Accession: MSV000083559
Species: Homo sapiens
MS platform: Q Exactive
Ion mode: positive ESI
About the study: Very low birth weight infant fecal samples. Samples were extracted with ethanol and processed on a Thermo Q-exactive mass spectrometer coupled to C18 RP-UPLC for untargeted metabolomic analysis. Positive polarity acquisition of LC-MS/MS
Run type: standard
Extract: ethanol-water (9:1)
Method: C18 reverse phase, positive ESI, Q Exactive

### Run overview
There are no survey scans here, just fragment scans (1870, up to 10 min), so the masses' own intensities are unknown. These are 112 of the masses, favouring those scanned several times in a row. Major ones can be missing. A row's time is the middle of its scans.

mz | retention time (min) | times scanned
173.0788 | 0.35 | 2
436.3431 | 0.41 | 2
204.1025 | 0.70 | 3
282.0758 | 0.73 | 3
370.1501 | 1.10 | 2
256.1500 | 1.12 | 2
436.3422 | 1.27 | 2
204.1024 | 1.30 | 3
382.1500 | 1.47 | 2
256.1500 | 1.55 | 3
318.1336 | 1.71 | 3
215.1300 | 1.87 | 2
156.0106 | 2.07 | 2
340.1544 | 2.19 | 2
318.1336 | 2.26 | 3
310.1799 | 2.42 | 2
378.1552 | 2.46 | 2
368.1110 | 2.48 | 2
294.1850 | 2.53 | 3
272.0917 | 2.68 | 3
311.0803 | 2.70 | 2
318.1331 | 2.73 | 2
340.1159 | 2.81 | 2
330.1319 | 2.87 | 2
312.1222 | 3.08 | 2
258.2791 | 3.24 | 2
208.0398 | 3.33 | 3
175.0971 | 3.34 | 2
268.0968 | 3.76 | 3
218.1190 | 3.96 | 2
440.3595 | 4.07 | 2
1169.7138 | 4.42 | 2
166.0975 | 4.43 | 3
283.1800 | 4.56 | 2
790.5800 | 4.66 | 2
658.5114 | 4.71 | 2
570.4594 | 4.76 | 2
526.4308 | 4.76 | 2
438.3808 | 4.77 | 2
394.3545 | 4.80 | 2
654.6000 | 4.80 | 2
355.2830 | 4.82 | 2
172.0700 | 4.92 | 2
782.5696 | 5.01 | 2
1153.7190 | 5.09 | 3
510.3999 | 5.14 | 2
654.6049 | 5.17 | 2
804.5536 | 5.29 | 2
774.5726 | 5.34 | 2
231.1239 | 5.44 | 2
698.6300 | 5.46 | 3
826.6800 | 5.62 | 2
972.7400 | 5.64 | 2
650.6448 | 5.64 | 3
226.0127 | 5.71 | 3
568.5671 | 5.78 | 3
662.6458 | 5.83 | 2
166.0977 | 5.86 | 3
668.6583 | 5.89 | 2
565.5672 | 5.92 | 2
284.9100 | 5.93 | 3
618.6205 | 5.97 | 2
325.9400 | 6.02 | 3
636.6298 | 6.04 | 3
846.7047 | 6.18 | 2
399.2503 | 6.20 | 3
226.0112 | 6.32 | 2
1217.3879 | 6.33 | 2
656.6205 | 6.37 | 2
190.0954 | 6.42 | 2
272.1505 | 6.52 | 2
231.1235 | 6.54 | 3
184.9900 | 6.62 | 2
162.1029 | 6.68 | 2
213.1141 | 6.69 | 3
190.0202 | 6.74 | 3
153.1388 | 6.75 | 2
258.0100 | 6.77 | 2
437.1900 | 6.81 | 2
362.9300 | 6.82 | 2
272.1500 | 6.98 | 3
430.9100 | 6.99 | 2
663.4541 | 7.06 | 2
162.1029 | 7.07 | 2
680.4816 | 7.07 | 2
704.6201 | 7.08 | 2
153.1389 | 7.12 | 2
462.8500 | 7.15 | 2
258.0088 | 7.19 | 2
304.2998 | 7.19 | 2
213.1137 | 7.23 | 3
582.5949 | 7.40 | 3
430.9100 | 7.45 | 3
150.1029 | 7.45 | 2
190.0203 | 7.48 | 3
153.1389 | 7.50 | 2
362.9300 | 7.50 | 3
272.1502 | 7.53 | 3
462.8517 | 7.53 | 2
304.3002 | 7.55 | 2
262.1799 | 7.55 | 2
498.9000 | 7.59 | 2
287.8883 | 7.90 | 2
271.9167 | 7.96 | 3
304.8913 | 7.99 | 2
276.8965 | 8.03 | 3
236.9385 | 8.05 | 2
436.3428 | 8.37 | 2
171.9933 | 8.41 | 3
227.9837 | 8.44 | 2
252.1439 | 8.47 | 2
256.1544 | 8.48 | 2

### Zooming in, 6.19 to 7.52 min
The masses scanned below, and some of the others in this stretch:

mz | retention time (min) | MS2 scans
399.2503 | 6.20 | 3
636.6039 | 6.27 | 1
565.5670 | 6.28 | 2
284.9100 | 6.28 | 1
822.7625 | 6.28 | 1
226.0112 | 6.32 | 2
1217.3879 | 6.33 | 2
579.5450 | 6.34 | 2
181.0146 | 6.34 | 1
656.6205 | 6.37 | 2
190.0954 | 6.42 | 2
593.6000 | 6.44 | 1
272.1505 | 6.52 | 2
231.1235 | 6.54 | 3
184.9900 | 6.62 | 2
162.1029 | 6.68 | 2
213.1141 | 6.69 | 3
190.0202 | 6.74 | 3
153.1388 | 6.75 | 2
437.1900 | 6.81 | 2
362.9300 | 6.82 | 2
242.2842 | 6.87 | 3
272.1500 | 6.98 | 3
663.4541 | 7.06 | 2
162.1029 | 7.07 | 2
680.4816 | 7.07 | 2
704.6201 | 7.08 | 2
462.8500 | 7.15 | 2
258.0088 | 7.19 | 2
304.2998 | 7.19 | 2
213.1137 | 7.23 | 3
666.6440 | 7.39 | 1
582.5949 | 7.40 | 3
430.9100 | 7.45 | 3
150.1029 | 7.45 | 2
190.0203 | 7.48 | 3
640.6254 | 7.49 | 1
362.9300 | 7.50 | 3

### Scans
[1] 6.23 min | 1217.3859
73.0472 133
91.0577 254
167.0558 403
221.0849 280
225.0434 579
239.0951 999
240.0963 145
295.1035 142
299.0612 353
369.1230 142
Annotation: Reads as siloxane background ion.

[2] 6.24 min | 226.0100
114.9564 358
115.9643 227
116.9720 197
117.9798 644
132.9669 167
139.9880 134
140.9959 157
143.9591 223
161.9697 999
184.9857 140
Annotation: Reads as inorganic or metal-containing ion.

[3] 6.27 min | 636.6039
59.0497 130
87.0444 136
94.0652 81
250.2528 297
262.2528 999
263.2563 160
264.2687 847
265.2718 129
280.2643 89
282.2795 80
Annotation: Low-mass fragments fit 94.0652 C6H8N+, 87.0444 C4H7O2+, 59.0497 C3H7O+. Formula candidates: C39H78N3O3+, score 0.24. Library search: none.

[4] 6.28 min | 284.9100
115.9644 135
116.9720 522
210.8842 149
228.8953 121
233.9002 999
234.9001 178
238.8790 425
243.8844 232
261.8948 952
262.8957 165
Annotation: Reads as inorganic or metal-containing ion.

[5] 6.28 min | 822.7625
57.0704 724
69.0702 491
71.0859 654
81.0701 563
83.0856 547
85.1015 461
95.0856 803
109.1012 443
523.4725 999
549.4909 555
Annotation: Low-mass fragments fit 109.1012 C8H13+, 95.0856 C7H11+, 85.1015 C6H13+, 83.0856 C6H11+, 81.0701 C6H9+, 71.0859 C5H11+, 69.0702 C5H9+, 57.0704 C4H9+. No confident formula. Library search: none.

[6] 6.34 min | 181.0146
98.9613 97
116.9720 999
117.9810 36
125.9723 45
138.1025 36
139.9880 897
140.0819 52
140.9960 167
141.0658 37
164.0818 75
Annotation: Probably not a sample metabolite as such: nickel adduct ion, NiC6H9N3+.

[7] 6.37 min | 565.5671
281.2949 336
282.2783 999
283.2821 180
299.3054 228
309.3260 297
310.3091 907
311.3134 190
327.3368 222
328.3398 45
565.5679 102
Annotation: Likely N-[2-(hexadecanoylamino)ethyl]octadecanamide, CCCCCCCCCCCCCCCCCC(=O)NCCNC(=O)CCCCCCCCCCCCCCC or a close isomer (C36H72N2O2, [M+H]+). Class: Fatty Acyls.
Assigned peaks:
  m/z 565.5679 precursor
  m/z 327.3368 C20H43N2O+
  m/z 310.3091 C20H40NO+
  m/z 309.3260 C20H41N2+
  m/z 299.3054 C18H39N2O+
  m/z 282.2783 C18H36NO+
  m/z 281.2949 C18H37N2+

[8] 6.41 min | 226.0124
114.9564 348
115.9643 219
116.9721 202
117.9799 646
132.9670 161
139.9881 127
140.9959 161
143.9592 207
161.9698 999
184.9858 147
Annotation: Reads as inorganic or metal-containing ion.

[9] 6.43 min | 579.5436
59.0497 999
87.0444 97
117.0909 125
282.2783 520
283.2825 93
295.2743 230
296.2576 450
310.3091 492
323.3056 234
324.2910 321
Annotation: Tentative composition C36H71N2O3+. This scan alone may not settle the call.
Assigned peaks:
  m/z 324.2910 C20H38NO2+
  m/z 323.3056 C20H39N2O+
  m/z 310.3091 C20H40NO+
  m/z 296.2576 C18H34NO2+
  m/z 295.2743 C18H35N2O+
  m/z 282.2783 C18H36NO+
  m/z 117.0909 C6H13O2+
  m/z 87.0444 C4H7O2+
  m/z 59.0497 C3H7O+

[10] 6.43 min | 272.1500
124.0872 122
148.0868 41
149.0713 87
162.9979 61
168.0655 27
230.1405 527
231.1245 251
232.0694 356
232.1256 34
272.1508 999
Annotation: Tentative composition C14H18N5O+. Another ion of the same compound would help confirm this.
Assigned peaks:
  m/z 272.1508 precursor
  m/z 231.1245 C12H15N4O+ loss of C2H3N
  m/z 230.1405 C12H16N5+ loss of C2H2O
  m/z 149.0713 C8H9N2O+
  m/z 148.0868 C8H10N3+
  m/z 124.0872 C6H10N3+

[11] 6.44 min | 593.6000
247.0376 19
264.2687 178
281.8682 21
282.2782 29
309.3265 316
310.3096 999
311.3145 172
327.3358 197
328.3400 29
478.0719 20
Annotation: Likely CCCCCCCCCCCCCCCCCC(=O)NCCNC(=O)CCCCCCCCCCCCCCCCC or a close isomer (C38H76N2O2, [M+H]+). Class: Fatty Acyls.
Assigned peaks:
  m/z 327.3358 C20H43N2O+
  m/z 310.3096 C20H40NO+
  m/z 309.3265 C20H41N2+
  m/z 264.2687 C18H34N+

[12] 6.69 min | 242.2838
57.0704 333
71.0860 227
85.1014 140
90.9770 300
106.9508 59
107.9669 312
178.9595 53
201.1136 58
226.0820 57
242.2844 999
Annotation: Composition C16H36N+; not identified further.

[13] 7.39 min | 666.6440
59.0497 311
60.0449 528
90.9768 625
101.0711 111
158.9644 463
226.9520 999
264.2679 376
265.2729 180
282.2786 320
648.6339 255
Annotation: Neutral losses: H2O to 648.6339. Low-mass fragments fit 101.0711 C4H9N2O+, 60.0449 C2H6NO+, 59.0497 C3H7O+. No confident formula. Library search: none.

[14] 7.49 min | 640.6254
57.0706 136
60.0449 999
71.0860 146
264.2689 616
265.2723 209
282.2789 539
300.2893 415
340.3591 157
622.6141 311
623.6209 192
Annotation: Tentatively the lipid Cer 40:0;O3 (C40H81NO4, [M+H]+).
Assigned peaks:
  m/z 622.6141 C40H80NO3+ loss of H2O
  m/z 340.3591 C22H46NO+
  m/z 300.2893 C18H38NO2+
  m/z 282.2789 C18H36NO+
  m/z 264.2689 C18H34N+
  m/z 71.0860 C5H11+
  m/z 60.0449 C2H6NO+
  m/z 57.0706 C4H9+

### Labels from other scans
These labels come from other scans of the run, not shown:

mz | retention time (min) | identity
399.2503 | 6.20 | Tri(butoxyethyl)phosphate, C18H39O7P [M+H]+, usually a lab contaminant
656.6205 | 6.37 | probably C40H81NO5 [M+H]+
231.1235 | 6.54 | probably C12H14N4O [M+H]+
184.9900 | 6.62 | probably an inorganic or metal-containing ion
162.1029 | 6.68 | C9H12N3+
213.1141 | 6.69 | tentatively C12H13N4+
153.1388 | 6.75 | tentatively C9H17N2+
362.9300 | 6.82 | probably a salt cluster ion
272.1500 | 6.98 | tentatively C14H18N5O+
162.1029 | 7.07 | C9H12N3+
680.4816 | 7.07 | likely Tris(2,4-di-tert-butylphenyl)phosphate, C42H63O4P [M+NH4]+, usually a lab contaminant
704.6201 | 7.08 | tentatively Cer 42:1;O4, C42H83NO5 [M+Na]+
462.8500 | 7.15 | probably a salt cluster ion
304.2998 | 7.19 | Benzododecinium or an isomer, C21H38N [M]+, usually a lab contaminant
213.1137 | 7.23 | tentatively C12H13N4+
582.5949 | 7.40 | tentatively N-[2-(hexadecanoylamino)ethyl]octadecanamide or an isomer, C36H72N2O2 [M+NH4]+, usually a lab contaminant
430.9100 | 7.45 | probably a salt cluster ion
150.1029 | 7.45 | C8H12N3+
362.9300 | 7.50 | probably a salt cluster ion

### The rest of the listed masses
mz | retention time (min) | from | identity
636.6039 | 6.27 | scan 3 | unknown
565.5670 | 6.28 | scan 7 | likely N-[2-(hexadecanoylamino)ethyl]octadecanamide or an isomer, C36H72N2O2 [M+H]+, usually a lab contaminant
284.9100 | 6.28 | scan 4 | probably an inorganic or metal-containing ion
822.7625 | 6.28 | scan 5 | unknown
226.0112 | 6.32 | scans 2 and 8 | probably an inorganic or metal-containing ion
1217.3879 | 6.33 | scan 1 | probably a siloxane background ion
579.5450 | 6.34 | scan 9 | tentatively C36H71N2O3+
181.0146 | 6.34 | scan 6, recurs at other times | probably a nickel adduct ion (perhaps background, or a peak's tail)
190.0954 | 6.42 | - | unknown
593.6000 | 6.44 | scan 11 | likely CCCCCCCCCCCCCCCCCC(=O)NCCNC(=O)CCCCCCCCCCCCCCCCC or an isomer, C38H76N2O2 [M+H]+, usually a lab contaminant
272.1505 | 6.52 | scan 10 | tentatively C14H18N5O+
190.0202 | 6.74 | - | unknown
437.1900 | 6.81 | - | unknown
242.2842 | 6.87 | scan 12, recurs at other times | probably C16H36N+ (perhaps background, or a peak's tail)
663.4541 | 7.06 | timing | probably [M+H]+ of the molecule that gives 680.4816 (likely Tris(2,4-di-tert-butylphenyl)phosphate), usually a lab contaminant
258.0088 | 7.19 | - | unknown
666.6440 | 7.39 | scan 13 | unknown
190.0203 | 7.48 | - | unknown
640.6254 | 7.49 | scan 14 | tentatively Cer 40:0;O3, C40H81NO4 [M+H]+

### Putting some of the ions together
- At 7.07 min, 2 masses probably come from one molecule, likely Tris(2,4-di-tert-butylphenyl)phosphate (C42H63O4P), usually a lab contaminant: 680.4816 [M+NH4]+ and 663.4541 [M+H]+.